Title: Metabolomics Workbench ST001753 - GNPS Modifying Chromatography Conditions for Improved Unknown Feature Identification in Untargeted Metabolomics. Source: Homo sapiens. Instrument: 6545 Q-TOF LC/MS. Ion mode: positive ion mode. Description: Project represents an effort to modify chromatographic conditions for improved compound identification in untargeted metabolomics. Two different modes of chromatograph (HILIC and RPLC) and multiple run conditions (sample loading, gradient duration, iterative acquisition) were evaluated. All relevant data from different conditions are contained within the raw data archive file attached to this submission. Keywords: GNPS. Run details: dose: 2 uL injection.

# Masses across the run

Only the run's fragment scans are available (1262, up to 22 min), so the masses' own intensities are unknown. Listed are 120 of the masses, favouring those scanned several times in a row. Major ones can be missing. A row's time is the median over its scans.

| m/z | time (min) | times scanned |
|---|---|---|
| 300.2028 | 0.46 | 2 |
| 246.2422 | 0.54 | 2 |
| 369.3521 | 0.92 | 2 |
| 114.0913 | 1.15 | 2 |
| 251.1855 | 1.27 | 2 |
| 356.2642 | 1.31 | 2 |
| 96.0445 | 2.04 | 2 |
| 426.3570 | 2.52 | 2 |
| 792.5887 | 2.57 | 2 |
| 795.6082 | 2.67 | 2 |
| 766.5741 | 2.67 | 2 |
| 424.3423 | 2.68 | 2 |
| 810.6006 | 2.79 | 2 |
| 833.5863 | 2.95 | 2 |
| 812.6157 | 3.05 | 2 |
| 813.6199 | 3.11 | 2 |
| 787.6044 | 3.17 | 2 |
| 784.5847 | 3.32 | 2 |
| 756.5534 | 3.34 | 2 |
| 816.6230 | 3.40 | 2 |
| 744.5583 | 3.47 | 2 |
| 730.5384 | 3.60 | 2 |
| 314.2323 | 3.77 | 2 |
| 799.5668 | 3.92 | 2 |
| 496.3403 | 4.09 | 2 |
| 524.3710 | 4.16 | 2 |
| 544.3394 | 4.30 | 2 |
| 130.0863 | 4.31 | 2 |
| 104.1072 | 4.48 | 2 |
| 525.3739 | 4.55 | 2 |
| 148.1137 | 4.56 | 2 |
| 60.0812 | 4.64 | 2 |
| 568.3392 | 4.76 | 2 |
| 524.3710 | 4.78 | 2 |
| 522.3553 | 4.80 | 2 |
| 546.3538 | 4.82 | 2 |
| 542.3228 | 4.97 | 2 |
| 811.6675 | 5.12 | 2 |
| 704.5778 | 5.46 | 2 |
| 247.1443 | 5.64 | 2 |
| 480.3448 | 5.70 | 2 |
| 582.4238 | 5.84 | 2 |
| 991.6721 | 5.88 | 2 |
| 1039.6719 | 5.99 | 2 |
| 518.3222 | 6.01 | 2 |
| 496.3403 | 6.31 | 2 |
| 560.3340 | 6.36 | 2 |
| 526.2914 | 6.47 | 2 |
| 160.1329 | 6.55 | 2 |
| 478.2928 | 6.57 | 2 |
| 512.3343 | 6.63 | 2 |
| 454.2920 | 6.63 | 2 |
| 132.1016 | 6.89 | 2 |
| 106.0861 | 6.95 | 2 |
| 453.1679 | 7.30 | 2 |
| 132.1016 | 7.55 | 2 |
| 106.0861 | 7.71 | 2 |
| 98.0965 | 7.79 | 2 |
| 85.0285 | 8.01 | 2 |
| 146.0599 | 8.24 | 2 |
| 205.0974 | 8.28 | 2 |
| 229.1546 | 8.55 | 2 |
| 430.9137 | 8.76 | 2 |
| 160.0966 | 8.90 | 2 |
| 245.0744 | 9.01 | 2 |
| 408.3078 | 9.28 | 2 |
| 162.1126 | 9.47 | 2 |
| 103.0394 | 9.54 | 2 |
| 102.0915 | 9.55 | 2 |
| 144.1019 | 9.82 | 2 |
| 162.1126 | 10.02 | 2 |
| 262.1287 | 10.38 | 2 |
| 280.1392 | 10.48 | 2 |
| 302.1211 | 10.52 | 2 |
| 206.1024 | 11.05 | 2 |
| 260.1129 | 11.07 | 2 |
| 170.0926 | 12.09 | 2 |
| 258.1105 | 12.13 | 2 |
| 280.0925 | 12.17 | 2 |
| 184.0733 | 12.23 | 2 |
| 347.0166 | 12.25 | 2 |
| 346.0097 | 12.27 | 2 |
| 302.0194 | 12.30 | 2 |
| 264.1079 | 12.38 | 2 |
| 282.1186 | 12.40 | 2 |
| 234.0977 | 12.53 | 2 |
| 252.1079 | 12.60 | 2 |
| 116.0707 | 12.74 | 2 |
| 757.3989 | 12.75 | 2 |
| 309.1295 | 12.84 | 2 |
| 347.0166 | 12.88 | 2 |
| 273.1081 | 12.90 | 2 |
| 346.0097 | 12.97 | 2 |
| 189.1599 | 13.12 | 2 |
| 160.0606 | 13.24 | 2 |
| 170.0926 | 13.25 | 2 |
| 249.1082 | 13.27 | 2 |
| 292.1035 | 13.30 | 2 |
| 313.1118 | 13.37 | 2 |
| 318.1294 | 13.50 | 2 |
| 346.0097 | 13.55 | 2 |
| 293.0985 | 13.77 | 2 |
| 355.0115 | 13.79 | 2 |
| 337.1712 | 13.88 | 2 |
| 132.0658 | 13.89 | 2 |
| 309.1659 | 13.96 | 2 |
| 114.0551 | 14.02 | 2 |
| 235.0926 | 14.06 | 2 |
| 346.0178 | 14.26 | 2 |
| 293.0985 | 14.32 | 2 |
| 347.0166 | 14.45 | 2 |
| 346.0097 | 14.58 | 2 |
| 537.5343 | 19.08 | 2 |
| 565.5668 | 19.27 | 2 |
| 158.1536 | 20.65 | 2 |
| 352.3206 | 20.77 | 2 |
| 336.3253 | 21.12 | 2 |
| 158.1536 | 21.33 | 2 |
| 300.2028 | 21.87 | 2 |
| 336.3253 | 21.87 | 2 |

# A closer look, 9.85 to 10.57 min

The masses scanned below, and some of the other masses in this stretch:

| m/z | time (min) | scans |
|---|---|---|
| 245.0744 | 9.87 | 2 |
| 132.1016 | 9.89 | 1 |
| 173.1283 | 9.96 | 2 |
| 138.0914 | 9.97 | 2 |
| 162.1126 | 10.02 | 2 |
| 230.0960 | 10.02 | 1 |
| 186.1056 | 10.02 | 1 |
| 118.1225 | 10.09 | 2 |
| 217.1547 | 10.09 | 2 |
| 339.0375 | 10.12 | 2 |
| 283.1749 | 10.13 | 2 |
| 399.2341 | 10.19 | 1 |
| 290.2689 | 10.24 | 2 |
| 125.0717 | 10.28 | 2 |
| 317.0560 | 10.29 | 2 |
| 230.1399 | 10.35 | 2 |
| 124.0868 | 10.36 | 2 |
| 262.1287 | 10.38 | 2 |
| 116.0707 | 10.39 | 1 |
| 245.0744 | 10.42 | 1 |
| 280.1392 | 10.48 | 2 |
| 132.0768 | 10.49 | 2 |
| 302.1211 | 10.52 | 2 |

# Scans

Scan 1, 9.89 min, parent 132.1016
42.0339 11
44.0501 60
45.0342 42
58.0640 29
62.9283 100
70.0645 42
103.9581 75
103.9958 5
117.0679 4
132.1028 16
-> Assigned ions: 70.0645 C4H8N+, 45.0342 C2H5O+, 44.0501 C2H6N+, 42.0339 C2H4N+. The ion is C6H14NO2+.

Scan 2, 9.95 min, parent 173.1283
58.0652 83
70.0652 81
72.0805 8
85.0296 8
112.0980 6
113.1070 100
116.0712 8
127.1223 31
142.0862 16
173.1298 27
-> Fragment formulas: 127.1223 C7H15N2+, 113.1070 C6H13N2+, 70.0652 C4H8N+, 58.0652 C3H8N+. C8H17N2O2+; most likely C8H16N2O2 as [M+H]+. No structure assigned.
Ranked candidates for C8H16N2O2 [M+H]+:
  2-(1,4-dimethylpiperazin-2-yl)acetic acid, CN1CCN(C)C(CC(=O)O)C1, p=41%
  not listed, p=59%

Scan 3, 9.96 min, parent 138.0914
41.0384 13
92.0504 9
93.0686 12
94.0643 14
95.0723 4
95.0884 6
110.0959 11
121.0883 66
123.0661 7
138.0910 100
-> C8H12NO+; most likely C8H11NO as [M+H]+. No structure assigned.
Ranked candidates:
  2,4,6-Trimethylpyridine 1-oxide, Cc1cc(C)[n+]([O-])c(C)c1 as [M+H]+, p=12%
  1-hydroxy-2,4,5-trimethylpyridin-1-ium, Cc1cc(C)[n+](O)cc1C as [M]+, p=12%
  1-hydroxy-2,3,6-trimethylpyridin-1-ium, Cc1ccc(C)[n+](O)c1C as [M]+, p=9%
  1-hydroxy-2,3,4-trimethylpyridin-1-ium, Cc1cc[n+](O)c(C)c1C as [M]+, p=7%
  2,3,5-trimethyl-1-oxidopyridin-1-ium, Cc1cc(C)c(C)[n+]([O-])c1 as [M+H]+, p=4%
  not listed, p=56%

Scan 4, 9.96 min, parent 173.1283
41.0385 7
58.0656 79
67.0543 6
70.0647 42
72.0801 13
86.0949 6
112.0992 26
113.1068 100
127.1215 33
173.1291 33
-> Peaks explained: 113.1068 C6H13N2+, 72.0801 C4H10N+, 70.0647 C4H8N+, 67.0543 C5H7+, 58.0656 C3H8N+, 41.0385 C3H5+. C8H17N2O2+; most likely C8H16N2O2 as [M+H]+. No structure assigned.
Ranked candidates for C8H16N2O2 [M+H]+:
  2-(1,4-dimethylpiperazin-2-yl)acetic acid, CN1CCN(C)C(CC(=O)O)C1, p=41%
  not listed, p=59%

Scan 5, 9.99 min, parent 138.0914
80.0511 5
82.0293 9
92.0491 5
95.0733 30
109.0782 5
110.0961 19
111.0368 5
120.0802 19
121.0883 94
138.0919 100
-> Peaks explained: 120.0802 C8H10N+, 110.0961 C7H12N+, 92.0491 C6H6N+, 82.0293 C4H4NO+. C8H12NO+; most likely C8H11NO as [M+H]+. No structure assigned.
Ranked candidates:
  2,4,6-Trimethylpyridine 1-oxide, Cc1cc(C)[n+]([O-])c(C)c1 as [M+H]+, p=13%
  1-hydroxy-2,4,5-trimethylpyridin-1-ium, Cc1cc(C)[n+](O)cc1C as [M]+, p=13%
  1-hydroxy-2,3,6-trimethylpyridin-1-ium, Cc1ccc(C)[n+](O)c1C as [M]+, p=9%
  1-hydroxy-2,3,4-trimethylpyridin-1-ium, Cc1cc[n+](O)c(C)c1C as [M]+, p=7%
  2,3,5-trimethyl-1-oxidopyridin-1-ium, Cc1cc(C)c(C)[n+]([O-])c1 as [M+H]+, p=4%
  not listed, p=54%

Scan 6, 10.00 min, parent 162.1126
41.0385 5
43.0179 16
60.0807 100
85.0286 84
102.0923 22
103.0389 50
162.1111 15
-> Fragments: 103.0389 C4H7O3+, 85.0286 C4H5O2+, 60.0807 C3H10N+, 43.0179 C2H3O+. The ion is C7H16NO3+. Class: Organonitrogen compounds.

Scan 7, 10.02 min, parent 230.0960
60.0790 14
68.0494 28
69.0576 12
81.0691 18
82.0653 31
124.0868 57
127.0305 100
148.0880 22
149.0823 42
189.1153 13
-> The ion is C9H16N3O2S+. A better scan would help confirm this.

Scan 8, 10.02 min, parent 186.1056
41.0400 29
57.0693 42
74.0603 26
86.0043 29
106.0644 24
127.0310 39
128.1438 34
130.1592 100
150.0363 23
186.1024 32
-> Neutral losses: C3H9N to 127.0310. The ion is C8H16N3S+. A better scan would help confirm this.

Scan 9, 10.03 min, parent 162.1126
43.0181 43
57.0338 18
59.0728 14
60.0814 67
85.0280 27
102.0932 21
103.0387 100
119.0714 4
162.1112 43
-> Peaks explained: 103.0387 C4H7O3+, 60.0814 C3H10N+, 43.0181 C2H3O+. The ion is C7H16NO3+. Class: Organonitrogen compounds.

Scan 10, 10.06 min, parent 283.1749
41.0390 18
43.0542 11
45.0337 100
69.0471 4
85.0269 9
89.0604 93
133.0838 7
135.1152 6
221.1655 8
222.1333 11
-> Candidate ion formulas, none certain: C12H27O7+, score 0.75. Top candidate: [M+H]+ of C12H26O7. Assuming C12H27O7+: fragments: 89.0604 C4H9O2+, 45.0337 C2H5O+.

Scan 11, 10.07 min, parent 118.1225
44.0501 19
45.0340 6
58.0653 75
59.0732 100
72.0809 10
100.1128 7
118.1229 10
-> Fragment formulas: 100.1128 C6H14N+, 72.0809 C4H10N+, 58.0653 C3H8N+, 44.0501 C2H6N+. The ion is C6H16NO+. Class: Organonitrogen compounds.

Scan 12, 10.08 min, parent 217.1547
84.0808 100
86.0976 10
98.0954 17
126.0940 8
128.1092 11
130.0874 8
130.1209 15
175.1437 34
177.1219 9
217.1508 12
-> Neutral losses: C2H2O to 175.1437. Tentative composition C10H21N2O3+. The call may need more than this one scan.
Ranked candidates for C10H20N2O3 [M+H]+:
  N2-acetyl,N6,N6-dimethyllysine, CC(=O)NC(CCCCN(C)C)C(=O)O, p=36%
  not listed, p=64%

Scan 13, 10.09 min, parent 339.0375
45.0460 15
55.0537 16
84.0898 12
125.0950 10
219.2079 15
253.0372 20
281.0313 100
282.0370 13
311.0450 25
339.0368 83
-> Neutral losses: C3H2O3 to 253.0372. Small ions: 55.0537 C4H7+.

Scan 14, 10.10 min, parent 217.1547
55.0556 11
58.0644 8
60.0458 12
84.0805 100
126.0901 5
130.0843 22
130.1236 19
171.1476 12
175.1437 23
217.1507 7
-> Neutral losses: C2H2O to 175.1437. Tentative composition C10H21N2O3+. The call may need more than this one scan.
Ranked candidates for C10H20N2O3 [M+H]+:
  N2-acetyl,N6,N6-dimethyllysine, CC(=O)NC(CCCCN(C)C)C(=O)O, p=43%
  not listed, p=57%

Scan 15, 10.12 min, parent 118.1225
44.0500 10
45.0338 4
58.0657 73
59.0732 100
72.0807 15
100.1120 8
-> Fragment formulas: 100.1120 C6H14N+, 72.0807 C4H10N+, 58.0657 C3H8N+, 45.0338 C2H5O+, 44.0500 C2H6N+. The ion is C6H16NO+. Class: Organonitrogen compounds.

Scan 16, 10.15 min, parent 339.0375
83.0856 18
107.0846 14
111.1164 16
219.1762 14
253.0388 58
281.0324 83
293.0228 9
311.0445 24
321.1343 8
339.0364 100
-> Small ions: 111.1164 C8H15+, 107.0846 C8H11+, 83.0856 C6H11+.

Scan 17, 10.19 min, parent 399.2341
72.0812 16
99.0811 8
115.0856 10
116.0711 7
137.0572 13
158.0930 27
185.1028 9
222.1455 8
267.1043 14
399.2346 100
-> Tentative composition C17H31N6O5+. A better scan would help confirm this.
Ranked candidates for C17H30N6O5 [M+H]+:
  CC(C)CC(NC(=O)C1CCC(=O)N1)C(=O)NC(CCCN=C(N)N)C(=O)O, p=28%
  Pyroglutamylisoleucylarginine, CCC(C)C(NC(=O)C1CCC(=O)N1)C(=O)NC(CCCN=C(N)N)C(=O)O, p=7%
  not listed, p=65%

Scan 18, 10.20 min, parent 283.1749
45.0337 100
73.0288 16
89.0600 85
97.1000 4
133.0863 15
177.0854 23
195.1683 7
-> Peaks explained: 89.0600 C4H9O2+, 73.0288 C3H5O2+, 45.0337 C2H5O+. Hexaethylene glycol, OCCOCCOCCOCCOCCOCCO or a close isomer (C12H26O7, [M+H]+). Class: Organooxygen compounds.
Ranked candidates for C12H26O7 [M+H]+:
  Hexaethylene glycol, OCCOCCOCCOCCOCCOCCO, p=47%
  not listed, p=53%

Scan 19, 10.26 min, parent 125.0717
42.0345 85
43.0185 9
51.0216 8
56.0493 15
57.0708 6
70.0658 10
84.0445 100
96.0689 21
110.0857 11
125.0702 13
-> Fragments: 84.0445 C4H6NO+, 70.0658 C4H8N+, 56.0493 C3H6N+, 42.0345 C2H4N+. The ion is C6H9N2O+.

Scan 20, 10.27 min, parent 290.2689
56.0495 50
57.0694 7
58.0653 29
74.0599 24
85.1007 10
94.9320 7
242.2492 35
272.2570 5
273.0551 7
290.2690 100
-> Fragments: 272.2570 C16H34NO2+, 85.1007 C6H13+, 74.0599 C3H8NO+, 58.0653 C3H8N+, 57.0694 C4H9+, 56.0495 C3H6N+. [M+H]+ of C16H35NO3; a weak lead is N,N-bis(2-hydroxyethyl)dodecan-1-amine oxide, CCCCCCCCCCCC[N+]([O-])(CCO)CCO or something close to it. Class: Organonitrogen compounds.
Ranked candidates for C16H35NO3 [M+H]+:
  N,N-bis(2-hydroxyethyl)dodecan-1-amine oxide, CCCCCCCCCCCC[N+]([O-])(CCO)CCO, p=29%
  not listed, p=71%

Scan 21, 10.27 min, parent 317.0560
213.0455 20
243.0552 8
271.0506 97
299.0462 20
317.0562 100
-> Neutral losses: H2O to 299.0462, CH2O2 to 271.0506. Candidate ion formulas, none certain: C15H10FN2O5+, score 0.68. Top candidate: [M+H]+ of C15H9FN2O5. Assuming C15H10FN2O5+: fragment formulas: 299.0462 C15H8FN2O4+, 271.0506 C14H8FN2O3+, 243.0552 C13H8FN2O2+, 213.0455 C12H6FN2O+.

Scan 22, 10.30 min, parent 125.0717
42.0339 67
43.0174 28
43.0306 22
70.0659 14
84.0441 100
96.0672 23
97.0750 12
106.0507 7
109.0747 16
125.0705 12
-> Fragment formulas: 84.0441 C4H6NO+, 43.0174 C2H3O+, 42.0339 C2H4N+. The ion is C6H9N2O+.

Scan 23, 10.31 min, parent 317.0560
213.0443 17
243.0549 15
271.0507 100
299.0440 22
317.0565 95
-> Neutral losses: CH2O2 to 271.0507, C2H2O3 to 243.0549. Candidate ion formulas, none certain: C9H19O8P2+, score 0.28.

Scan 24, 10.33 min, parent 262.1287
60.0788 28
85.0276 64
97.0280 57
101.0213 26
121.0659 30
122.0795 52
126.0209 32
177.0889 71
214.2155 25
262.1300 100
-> The ion is C11H20NO6+. A better scan would help confirm this.

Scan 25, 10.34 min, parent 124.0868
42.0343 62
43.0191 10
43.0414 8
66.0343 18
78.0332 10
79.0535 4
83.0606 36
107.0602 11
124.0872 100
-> Fragments: 83.0606 C4H7N2+, 42.0343 C2H4N+. The ion is C6H10N3+.

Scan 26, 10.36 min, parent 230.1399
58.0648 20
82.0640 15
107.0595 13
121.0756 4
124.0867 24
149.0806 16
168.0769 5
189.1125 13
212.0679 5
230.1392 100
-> The ion is C12H16N5+. A better scan would help confirm this.

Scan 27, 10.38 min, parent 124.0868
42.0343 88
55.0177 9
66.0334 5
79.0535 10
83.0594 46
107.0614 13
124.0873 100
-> Neutral losses: NH3 to 107.0614. Tentative composition C6H10N3+. The call may need more than this one scan.

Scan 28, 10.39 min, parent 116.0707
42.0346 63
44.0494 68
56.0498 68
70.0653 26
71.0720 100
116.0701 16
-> Assigned ions: 70.0653 C4H8N+, 56.0498 C3H6N+, 44.0494 C2H6N+, 42.0346 C2H4N+. The ion is C5H10NO2+.

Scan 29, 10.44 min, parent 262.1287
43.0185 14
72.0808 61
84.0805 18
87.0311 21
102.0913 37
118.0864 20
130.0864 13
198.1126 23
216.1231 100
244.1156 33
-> Assigned ions: 216.1231 C10H18NO4+, 198.1126 C10H16NO3+, 118.0864 C5H12NO2+, 102.0913 C5H12NO+, 84.0805 C5H10N+, 72.0808 C4H10N+. The ion is C11H20NO6+. Class: Carboxylic acids and derivatives.

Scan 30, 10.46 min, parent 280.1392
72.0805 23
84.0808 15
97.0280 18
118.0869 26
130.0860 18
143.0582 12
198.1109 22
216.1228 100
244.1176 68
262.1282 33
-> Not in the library, but it fragments like a known compound (CC(C)(C)C(N)C(=O)OCC(=O)C(O)C(O)C(O)CO) offset by -14.0157 = -CH2. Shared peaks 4, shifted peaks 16. So [M+H]+ of C11H21NO7. The formula is firmer than the structure.

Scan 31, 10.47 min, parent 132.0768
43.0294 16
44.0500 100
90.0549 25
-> Peaks explained: 90.0549 C3H8NO2+, 44.0500 C2H6N+. [M+H]+, C4H9N3O2, CN(CC(=O)O)C(=N)N, Creatine [level 2] Isomers are not excluded. (Organic acids and derivatives / Carboxylic acids and derivatives)

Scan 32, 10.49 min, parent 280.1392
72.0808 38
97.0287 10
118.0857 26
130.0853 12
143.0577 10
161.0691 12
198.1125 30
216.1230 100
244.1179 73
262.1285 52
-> Assigned ions: 244.1179 C11H18NO5+, 216.1230 C10H18NO4+. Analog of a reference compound (CC(C)(C)C(N)C(=O)OCC(=O)C(O)C(O)C(O)CO); mass difference -14.0157, -CH2. 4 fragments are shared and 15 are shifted. So [M+H]+ of C11H21NO7. The link is tentative.

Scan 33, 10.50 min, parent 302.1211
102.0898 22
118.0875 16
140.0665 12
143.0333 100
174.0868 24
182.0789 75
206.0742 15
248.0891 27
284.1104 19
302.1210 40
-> Comes out with scan 30, and together they fit one molecule, C11H21NO7, as [M+H]+ there and [M+Na]+ here. That would make the ion C11H21NNaO7+.

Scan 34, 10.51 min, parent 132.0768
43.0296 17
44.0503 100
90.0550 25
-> Assigned ions: 90.0550 C3H8NO2+, 44.0503 C2H6N+. [M+H]+ of C4H9N3O2: Creatine, CN(CC(=O)O)C(=N)N. Class: Carboxylic acids and derivatives.
Ranked candidates for C4H9N3O2 [M+H]+:
  Creatine, CN(CC(=O)O)C(=N)N, p=91%
  not listed, p=9%

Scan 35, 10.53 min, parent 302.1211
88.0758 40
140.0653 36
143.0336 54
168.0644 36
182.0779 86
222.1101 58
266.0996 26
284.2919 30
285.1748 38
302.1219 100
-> Elutes with scan 30, and together they fit one molecule, C11H21NO7, as [M+H]+ there and [M+Na]+ here. So this ion is probably C11H21NNaO7+.

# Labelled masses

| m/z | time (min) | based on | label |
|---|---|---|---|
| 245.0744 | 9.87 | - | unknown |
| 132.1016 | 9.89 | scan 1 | probably C6H14NO2+ |
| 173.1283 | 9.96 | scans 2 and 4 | probably C8H16N2O2 [M+H]+ |
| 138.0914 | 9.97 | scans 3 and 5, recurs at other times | probably C8H11NO [M+H]+ (perhaps background, or a peak's tail) |
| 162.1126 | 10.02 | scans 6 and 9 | C7H16NO3+ |
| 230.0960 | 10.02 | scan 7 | probably C9H16N3O2S+ |
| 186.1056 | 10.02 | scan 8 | probably C8H16N3S+ |
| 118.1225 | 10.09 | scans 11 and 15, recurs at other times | C6H16NO+ (perhaps background, or a peak's tail) |
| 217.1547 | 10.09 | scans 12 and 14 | tentatively C10H21N2O3+ |
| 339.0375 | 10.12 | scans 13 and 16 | unknown |
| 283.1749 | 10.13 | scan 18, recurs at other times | Hexaethylene glycol or an isomer, C12H26O7 [M+H]+, usually a lab contaminant (perhaps background, or a peak's tail) |
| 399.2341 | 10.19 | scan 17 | tentatively C17H31N6O5+ |
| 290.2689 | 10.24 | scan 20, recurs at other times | tentatively N,N-bis(2-hydroxyethyl)dodecan-1-amine oxide or an isomer, C16H35NO3 [M+H]+, usually a lab contaminant (perhaps background, or a peak's tail) |
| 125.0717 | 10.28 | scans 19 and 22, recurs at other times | C6H9N2O+ (perhaps background, or a peak's tail) |
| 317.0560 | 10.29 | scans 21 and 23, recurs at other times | unknown (perhaps background, or a peak's tail) |
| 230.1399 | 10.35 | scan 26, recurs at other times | probably C12H16N5+ (perhaps background, or a peak's tail) |
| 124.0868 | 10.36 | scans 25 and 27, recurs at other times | C6H10N3+ (perhaps background, or a peak's tail) |
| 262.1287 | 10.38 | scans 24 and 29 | probably C11H20NO6+ |
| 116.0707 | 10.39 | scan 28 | C5H10NO2+ |
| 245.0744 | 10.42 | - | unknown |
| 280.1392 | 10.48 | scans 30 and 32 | probably C11H21NO7 [M+H]+ |
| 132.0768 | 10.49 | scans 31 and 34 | putatively Creatine, C4H9N3O2 [M+H]+ |
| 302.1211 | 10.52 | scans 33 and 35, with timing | probably [M+Na]+ of the molecule that gives 280.1392 (C11H21NO7) |

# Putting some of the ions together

- At 10.48 min, 2 masses probably come from one molecule, C11H21NO7: 280.1392 [M+H]+ and 302.1211 [M+Na]+.